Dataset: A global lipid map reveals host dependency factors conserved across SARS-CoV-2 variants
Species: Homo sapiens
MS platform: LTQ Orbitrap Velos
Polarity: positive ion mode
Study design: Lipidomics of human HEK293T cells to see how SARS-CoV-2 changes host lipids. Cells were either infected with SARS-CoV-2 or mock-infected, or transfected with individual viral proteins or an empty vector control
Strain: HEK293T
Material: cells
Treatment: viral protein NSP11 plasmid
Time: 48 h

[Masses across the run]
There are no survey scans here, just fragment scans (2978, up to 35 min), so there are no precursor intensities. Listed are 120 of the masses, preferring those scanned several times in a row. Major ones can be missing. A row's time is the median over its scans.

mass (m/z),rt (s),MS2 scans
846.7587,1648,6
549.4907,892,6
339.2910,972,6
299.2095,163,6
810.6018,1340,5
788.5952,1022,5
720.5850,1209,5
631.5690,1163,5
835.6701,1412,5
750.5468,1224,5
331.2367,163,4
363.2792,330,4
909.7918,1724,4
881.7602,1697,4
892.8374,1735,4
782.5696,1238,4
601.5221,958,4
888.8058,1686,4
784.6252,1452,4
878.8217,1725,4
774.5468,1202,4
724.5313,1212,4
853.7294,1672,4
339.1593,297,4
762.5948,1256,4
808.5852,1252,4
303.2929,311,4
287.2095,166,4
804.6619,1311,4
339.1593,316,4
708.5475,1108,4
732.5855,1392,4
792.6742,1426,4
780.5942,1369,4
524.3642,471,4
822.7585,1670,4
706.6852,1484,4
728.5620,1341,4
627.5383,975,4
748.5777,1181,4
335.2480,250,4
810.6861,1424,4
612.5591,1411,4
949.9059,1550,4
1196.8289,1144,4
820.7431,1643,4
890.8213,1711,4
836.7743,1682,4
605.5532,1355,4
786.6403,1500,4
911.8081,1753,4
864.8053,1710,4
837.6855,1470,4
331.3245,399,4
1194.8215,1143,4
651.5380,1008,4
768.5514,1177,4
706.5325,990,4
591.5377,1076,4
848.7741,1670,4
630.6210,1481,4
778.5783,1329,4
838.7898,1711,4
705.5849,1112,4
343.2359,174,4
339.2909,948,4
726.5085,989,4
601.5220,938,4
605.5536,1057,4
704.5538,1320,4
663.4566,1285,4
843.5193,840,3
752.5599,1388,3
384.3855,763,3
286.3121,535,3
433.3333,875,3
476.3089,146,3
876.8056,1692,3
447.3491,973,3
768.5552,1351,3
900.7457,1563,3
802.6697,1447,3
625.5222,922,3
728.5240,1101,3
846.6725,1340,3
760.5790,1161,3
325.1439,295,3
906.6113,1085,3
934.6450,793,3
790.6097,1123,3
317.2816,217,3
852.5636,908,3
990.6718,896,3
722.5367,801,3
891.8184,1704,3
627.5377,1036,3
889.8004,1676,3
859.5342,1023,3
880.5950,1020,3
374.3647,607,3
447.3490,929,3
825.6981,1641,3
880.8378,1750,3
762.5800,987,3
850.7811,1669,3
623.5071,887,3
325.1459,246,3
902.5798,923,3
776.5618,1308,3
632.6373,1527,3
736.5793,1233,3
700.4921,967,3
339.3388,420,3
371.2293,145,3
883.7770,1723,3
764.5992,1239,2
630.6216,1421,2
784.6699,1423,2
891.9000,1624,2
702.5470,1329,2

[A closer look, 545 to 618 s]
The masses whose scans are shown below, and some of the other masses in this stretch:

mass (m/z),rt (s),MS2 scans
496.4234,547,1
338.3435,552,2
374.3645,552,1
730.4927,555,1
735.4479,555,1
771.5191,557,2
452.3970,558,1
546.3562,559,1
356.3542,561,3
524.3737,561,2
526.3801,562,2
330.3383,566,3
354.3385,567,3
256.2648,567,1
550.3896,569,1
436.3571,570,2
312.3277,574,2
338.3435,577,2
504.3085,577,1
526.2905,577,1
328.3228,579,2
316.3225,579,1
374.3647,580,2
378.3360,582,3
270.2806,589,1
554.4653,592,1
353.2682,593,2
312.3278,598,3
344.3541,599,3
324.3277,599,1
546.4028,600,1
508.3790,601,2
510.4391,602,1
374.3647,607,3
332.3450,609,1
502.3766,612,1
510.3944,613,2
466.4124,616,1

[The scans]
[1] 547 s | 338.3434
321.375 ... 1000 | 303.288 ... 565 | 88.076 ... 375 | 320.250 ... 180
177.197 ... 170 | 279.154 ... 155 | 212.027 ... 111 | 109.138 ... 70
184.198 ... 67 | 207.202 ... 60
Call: Ion formula probably C22H44NO+. This scan alone may not settle the call. Some main peaks are unassigned, so the spectrum may be mixed.

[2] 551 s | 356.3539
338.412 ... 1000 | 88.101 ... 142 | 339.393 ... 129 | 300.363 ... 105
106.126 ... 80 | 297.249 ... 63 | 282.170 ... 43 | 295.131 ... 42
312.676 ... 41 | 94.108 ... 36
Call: The ion is C22H46NO2+. Some main peaks are unassigned, so the spectrum may be mixed.

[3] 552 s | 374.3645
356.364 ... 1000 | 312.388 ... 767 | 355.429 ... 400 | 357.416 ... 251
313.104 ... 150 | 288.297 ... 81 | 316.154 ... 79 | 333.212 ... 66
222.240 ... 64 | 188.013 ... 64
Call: Ion formula probably C22H48NO3+. Some main peaks are unassigned, so the spectrum may be mixed.

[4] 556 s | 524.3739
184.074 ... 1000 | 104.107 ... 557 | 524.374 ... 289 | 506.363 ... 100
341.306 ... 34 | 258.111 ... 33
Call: [M+H]+ of LPC 18:0, C26H54NO7P (rule-based lipid annotation). The spectrum gives chain length, not branching or attachment site.
Assigned peaks: 104.107 = C5H14NO+; 184.074 = C5H15NO4P+; 506.363 = C26H53NO6P+ loss of H2O; 524.374 = C26H55NO7P+ (precursor)

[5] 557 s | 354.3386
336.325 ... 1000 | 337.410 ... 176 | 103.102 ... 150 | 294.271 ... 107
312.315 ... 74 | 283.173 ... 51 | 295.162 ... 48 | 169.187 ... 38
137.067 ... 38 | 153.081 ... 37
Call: Ion formula probably C22H44NO2+. This scan alone may not settle the call.

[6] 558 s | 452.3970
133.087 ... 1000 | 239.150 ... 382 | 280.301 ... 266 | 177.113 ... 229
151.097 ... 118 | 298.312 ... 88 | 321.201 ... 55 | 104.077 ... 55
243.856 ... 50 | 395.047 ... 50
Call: Tentatively CCCCCCCCCCCCCCOCCOCCOCCOCCOCCO or a related isomer (C24H50O6, [M+NH4]+). Estimated probability 0.69. Class: Organooxygen compounds.
Assigned peaks: 151.097 = C6H15O4+; 239.150 = C10H23O6+

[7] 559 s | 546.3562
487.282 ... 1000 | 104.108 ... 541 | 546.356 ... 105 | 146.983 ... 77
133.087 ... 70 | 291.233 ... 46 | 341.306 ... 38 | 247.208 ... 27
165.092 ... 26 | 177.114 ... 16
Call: Comes out with scan 4, and the two masses fit one molecule, C26H54NO7P, as [M+H]+ there and [M+Na]+ here. Probably LPC 18:0, C26H54NO7P, as [M+Na]+. Estimated probability 0.70.
Assigned peaks: 104.108 = C5H14NO+; 146.983 = C2H5NaO4P+; 291.233 = C19H31O2+; 487.282 = C23H45NaO7P+ loss of C3H9N; 546.356 = C26H54NNaO7P+ (precursor)

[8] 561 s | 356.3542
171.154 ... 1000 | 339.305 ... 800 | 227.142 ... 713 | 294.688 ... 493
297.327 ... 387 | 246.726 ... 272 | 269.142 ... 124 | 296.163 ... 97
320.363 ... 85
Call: Ion formula probably C22H46NO2+. Some main peaks are unassigned, so the spectrum may be mixed.

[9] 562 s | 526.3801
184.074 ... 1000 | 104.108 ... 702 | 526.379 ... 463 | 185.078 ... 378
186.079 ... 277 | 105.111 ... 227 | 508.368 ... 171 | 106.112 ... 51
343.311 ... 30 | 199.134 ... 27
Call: The ion is C26H55NO7P+. Estimated probability 0.95. Class: Glycerophospholipids. What was isolated is the M+2 isotope of that ion.

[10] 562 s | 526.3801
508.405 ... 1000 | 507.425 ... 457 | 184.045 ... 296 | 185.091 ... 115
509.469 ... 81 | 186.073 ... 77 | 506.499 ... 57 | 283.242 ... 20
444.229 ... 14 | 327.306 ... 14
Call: Ion formula probably C26H55NO7P+. What was isolated is the M+2 isotope of that ion.

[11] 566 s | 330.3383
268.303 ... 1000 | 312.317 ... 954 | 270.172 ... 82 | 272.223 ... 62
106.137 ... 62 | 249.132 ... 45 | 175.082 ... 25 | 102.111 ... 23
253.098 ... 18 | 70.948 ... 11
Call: Ion formula probably C20H44NO2+. Some main peaks are unassigned, so the spectrum may be mixed.

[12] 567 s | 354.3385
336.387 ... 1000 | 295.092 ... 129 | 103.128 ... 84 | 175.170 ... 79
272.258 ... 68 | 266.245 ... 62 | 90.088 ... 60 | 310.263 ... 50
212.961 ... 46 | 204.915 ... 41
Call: Ion formula probably C22H44NO2+. This scan alone may not settle the call. Some main peaks are unassigned, so the spectrum may be mixed.

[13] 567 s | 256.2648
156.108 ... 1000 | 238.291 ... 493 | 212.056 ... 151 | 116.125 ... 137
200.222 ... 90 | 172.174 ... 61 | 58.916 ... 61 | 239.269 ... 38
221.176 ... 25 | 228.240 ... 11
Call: Ion formula probably C16H34NO+. This scan alone may not settle the call. Some main peaks are unassigned, so the spectrum may be mixed.

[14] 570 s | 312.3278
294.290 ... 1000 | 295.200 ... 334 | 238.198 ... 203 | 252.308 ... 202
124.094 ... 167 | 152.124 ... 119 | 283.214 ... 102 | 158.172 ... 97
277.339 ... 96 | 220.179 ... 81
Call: Ion formula probably C20H42NO+. This scan alone may not settle the call. Some main peaks are unassigned, so the spectrum may be mixed.

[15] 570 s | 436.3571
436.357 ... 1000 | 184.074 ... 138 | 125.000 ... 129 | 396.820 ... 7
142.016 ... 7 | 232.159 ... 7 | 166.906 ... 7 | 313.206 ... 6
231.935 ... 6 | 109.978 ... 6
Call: Ion formula probably C23H51NO4P+. Estimated probability 0.83.
Structure candidates, most likely first: 2-[hydroxy(octadecoxy)phosphoryl]oxyethyl-trimethylazanium, CCCCCCCCCCCCCCCCCCOP(=O)([O-])OCC[N+](C)(C)C as [M+H]+ 0.20; CCCCCCCCCCCCCCC(CCC)OP(=O)(O)OCC[N+](C)(C)C as [M]+ 0.06; CCCCCCCCCCCCCCCCC(C)OP(=O)(O)OCC[N+](C)(C)C as [M]+ 0.06; CCCCCCCCCCCOP(=O)([O-])OCC[N+](C)(C)CCCCCCCC as [M+H]+ 0.04; CCCCCCCCCCCCCCCCCOP(=O)([O-])OCC[N+](C)(C)CC as [M+H]+ 0.03; something else 0.61
Assigned peaks: 125.000 = C2H6O4P+; 184.074 = C5H15NO4P+; 436.357 = C23H51NO4P+ (precursor)

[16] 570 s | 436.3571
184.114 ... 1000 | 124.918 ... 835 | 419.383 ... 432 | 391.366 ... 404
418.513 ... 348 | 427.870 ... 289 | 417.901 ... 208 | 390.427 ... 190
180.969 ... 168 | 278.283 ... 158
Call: Ion formula probably C23H51NO4P+. This scan alone may not settle the call. Some main peaks are unassigned, so the spectrum may be mixed.

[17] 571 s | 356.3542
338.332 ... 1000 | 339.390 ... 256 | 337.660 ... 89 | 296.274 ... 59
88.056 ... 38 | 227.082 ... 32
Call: Ion formula probably C22H46NO2+. Some main peaks are unassigned, so the spectrum may be mixed.

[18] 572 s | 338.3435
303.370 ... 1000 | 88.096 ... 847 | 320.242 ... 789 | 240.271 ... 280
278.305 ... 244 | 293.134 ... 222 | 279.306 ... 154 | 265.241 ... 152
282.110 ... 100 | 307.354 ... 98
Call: The ion is C22H44NO+. This scan alone may not settle the call. Some main peaks are unassigned, so the spectrum may be mixed.

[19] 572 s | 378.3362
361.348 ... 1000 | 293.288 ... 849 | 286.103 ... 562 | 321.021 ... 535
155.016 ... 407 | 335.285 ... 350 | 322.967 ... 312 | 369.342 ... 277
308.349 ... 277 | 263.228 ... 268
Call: Ion formula probably C22H45NNaO2+. Another ion of the same compound would help confirm this. Some main peaks are unassigned, so the spectrum may be mixed.

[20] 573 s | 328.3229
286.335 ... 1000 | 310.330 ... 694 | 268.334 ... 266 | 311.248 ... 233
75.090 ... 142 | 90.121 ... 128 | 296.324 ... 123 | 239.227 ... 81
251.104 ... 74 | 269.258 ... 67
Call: Ion formula probably C20H42NO2+. Some main peaks are unassigned, so the spectrum may be mixed.

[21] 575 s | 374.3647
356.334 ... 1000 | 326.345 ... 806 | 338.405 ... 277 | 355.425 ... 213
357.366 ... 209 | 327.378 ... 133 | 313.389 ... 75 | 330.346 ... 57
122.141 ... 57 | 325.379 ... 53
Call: Ion formula probably C22H48NO3+. Some main peaks are unassigned, so the spectrum may be mixed.

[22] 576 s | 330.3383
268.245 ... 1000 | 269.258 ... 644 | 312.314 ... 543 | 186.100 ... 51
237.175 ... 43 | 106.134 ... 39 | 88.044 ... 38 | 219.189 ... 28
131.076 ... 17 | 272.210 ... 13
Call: The ion is C20H44NO2+. Some main peaks are unassigned, so the spectrum may be mixed.

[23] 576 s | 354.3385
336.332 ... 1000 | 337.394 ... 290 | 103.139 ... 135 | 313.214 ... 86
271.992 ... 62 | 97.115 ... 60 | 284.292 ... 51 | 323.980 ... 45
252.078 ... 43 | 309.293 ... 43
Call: Ion formula probably C22H44NO2+.

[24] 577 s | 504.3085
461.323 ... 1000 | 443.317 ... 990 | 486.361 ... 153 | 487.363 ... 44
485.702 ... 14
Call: Ion formula probably C23H48NNaO7P+. This scan alone may not settle the call. Some main peaks are unassigned, so the spectrum may be mixed.

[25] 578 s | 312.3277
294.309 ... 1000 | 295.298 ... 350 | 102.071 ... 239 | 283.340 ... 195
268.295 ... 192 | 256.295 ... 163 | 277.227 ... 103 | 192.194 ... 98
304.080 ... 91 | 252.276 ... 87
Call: Ion formula probably C20H42NO+. This scan alone may not settle the call. Some main peaks are unassigned, so the spectrum may be mixed.

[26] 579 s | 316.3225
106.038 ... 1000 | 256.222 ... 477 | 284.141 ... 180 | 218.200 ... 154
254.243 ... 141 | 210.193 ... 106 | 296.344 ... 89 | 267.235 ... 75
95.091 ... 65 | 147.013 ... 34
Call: Ion formula probably C19H42NO2+. Some main peaks are unassigned, so the spectrum may be mixed.

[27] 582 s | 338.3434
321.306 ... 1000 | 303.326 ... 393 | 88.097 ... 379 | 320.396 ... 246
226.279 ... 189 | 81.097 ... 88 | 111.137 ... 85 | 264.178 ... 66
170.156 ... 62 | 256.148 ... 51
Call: Ion formula probably C22H44NO+. This scan alone may not settle the call. Some main peaks are unassigned, so the spectrum may be mixed.

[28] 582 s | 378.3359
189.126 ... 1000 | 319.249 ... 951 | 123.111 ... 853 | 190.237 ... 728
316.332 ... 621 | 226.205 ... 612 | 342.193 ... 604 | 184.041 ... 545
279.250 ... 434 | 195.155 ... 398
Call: Ion formula probably C22H45NNaO2+. Another ion of the same compound would help confirm this. Some main peaks are unassigned, so the spectrum may be mixed.

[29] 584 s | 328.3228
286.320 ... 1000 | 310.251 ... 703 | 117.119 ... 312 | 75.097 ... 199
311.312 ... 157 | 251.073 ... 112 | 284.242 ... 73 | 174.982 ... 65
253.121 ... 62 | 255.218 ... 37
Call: Ion formula probably C20H42NO2+. Some main peaks are unassigned, so the spectrum may be mixed.

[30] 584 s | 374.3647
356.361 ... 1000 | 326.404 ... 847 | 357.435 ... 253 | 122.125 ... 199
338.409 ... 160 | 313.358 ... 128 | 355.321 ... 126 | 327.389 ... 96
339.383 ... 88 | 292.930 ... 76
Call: Ion formula probably C22H48NO3+. This scan alone may not settle the call. Some main peaks are unassigned, so the spectrum may be mixed.

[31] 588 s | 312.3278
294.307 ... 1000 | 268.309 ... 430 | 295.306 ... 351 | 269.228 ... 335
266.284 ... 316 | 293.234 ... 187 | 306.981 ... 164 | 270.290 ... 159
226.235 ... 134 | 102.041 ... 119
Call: Ion formula probably C20H42NO+. This scan alone may not settle the call. Some main peaks are unassigned, so the spectrum may be mixed.

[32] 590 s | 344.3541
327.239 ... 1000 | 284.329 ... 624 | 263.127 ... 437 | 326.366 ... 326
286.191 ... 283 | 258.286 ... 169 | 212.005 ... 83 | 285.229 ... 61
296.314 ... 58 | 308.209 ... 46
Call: Ion formula probably C21H46NO2+. This scan alone may not settle the call. Some main peaks are unassigned, so the spectrum may be mixed.

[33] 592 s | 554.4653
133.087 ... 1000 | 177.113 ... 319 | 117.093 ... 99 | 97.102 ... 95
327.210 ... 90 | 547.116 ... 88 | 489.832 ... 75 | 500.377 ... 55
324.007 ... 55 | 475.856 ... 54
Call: Ion C29H64NO8+, likely [M+NH4]+ of C29H60O8; structure open. Estimated probability 0.93. Class: Organooxygen compounds. This scan alone may not settle the call.
Structure candidates for C29H60O8 [M+NH4]+, most likely first: CCCCCCCCCCCCCCCOCCOCCOCCOCCOCCOCCOCCO 0.49; something else 0.51
Assigned peaks: 97.102 = C7H13+; 117.093 = C6H13O2+

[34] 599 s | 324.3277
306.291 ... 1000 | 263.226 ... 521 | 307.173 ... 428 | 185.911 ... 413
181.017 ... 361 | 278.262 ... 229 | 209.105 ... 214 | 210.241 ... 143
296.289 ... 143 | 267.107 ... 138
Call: Ion formula probably C21H42NO+. This scan alone may not settle the call. Some main peaks are unassigned, so the spectrum may be mixed.

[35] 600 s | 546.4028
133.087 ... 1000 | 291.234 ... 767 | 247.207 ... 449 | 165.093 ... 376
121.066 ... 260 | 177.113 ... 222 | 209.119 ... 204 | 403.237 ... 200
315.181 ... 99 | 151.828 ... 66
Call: Tentatively CCCCCCCCCc1ccc(OCCOCCOCCOCCOCCOCCOCCO)cc1 or a related isomer (C29H52O8, [M+NH4]+). Estimated probability 0.51.
Structure candidates for C29H52O8 [M+NH4]+, most likely first: CCCCCCCCCc1ccc(OCCOCCOCCOCCOCCOCCOCCO)cc1 0.21; CCCCCCC(C)(C)c1ccc(OCCOCCOCCOCCOCCOCCOCCO)cc1 0.17; something else 0.62
Assigned peaks: 121.066 = C8H9O+; 165.093 = C10H13O2+; 209.119 = C12H17O3+; 247.207 = C17H27O+; 291.234 = C19H31O2+

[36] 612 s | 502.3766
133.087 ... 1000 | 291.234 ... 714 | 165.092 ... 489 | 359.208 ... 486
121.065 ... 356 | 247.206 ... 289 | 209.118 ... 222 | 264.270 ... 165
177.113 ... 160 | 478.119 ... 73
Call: Tentatively CCCCCCCCCc1ccc(OCCOCCOCCOCCOCCOCCO)cc1 or a related isomer (C27H48O7, [M+NH4]+). Estimated probability 0.51. Class: Benzene and substituted derivatives.
Structure candidates for C27H48O7 [M+NH4]+, most likely first: CCCCCCCCCc1ccc(OCCOCCOCCOCCOCCOCCO)cc1 0.37; CCCCCCC(C)(C)c1ccc(OCCOCCOCCOCCOCCOCCO)cc1 0.29; CCC(C)CCC(CC)c1ccc(OCCOCCOCCOCCOCCOCCO)cc1 0.04; something else 0.30
Assigned peaks: 121.065 = C8H9O+; 165.092 = C10H13O2+; 209.118 = C12H17O3+; 247.206 = C17H27O+; 264.270 = C18H34N+; 359.208 = C18H31O7+ loss of C9H21N

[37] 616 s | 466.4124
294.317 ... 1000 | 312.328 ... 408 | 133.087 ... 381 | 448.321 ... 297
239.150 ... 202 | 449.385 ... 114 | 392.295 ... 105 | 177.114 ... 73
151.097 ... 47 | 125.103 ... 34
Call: Ion formula probably C25H56NO6+. Some main peaks are unassigned, so the spectrum may be mixed.

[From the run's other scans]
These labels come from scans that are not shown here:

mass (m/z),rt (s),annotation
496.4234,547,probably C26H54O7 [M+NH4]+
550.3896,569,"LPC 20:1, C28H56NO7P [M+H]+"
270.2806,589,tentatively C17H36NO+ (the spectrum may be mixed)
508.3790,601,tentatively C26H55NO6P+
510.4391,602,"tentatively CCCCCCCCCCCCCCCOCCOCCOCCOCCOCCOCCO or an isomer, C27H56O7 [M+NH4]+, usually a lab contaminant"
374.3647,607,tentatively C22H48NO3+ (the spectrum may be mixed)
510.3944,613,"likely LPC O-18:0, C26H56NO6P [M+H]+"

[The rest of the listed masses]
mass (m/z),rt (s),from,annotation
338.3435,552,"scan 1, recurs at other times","tentatively C22H44NO+ (the spectrum may be mixed) (perhaps background, or a peak's tail)"
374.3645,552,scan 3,tentatively C22H48NO3+ (the spectrum may be mixed)
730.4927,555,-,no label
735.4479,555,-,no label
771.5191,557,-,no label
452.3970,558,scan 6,"tentatively CCCCCCCCCCCCCCOCCOCCOCCOCCOCCO or an isomer, C24H50O6 [M+NH4]+, usually a lab contaminant"
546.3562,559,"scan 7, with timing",probably [M+Na]+ of the molecule that gives 524.3737 (LPC 18:0)
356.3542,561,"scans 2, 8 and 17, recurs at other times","probably C22H46NO2+ (the spectrum may be mixed) (perhaps background, or a peak's tail)"
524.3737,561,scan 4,"LPC 18:0, C26H54NO7P [M+H]+"
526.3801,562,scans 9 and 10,perhaps an isotope peak of C26H55NO7P+
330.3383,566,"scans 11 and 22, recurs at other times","tentatively C20H44NO2+ (the spectrum may be mixed) (perhaps background, or a peak's tail)"
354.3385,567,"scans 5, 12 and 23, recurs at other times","tentatively C22H44NO2+ (perhaps background, or a peak's tail)"
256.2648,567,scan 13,tentatively C16H34NO+ (the spectrum may be mixed)
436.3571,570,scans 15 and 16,tentatively C23H51NO4P+
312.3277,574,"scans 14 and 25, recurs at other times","tentatively C20H42NO+ (the spectrum may be mixed) (perhaps background, or a peak's tail)"
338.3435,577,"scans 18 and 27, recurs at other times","probably C22H44NO+ (the spectrum may be mixed) (perhaps background, or a peak's tail)"
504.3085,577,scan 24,tentatively C23H48NNaO7P+ (the spectrum may be mixed)
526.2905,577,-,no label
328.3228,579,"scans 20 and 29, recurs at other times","tentatively C20H42NO2+ (the spectrum may be mixed) (perhaps background, or a peak's tail)"
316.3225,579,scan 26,tentatively C19H42NO2+ (the spectrum may be mixed)
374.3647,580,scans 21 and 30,tentatively C22H48NO3+ (the spectrum may be mixed)
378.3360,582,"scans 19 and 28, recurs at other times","tentatively C22H45NNaO2+ (the spectrum may be mixed) (perhaps background, or a peak's tail)"
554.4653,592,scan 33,probably C29H60O8 [M+NH4]+
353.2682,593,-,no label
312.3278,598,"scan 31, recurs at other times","tentatively C20H42NO+ (the spectrum may be mixed) (perhaps background, or a peak's tail)"
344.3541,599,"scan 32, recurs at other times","tentatively C21H46NO2+ (the spectrum may be mixed) (perhaps background, or a peak's tail)"
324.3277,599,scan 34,tentatively C21H42NO+ (the spectrum may be mixed)
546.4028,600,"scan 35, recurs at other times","tentatively CCCCCCCCCc1ccc(OCCOCCOCCOCCOCCOCCOCCO)cc1 or an isomer, C29H52O8 [M+NH4]+, usually a lab contaminant (perhaps background, or a peak's tail)"
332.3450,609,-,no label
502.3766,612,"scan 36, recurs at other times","tentatively CCCCCCCCCc1ccc(OCCOCCOCCOCCOCCOCCO)cc1 or an isomer, C27H48O7 [M+NH4]+, usually a lab contaminant (perhaps background, or a peak's tail)"
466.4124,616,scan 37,tentatively C25H56NO6+ (the spectrum may be mixed)

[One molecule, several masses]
- At 561 s, 2 masses probably come from one molecule, LPC 18:0 (C26H54NO7P): 524.3737 [M+H]+ and 546.3562 [M+Na]+.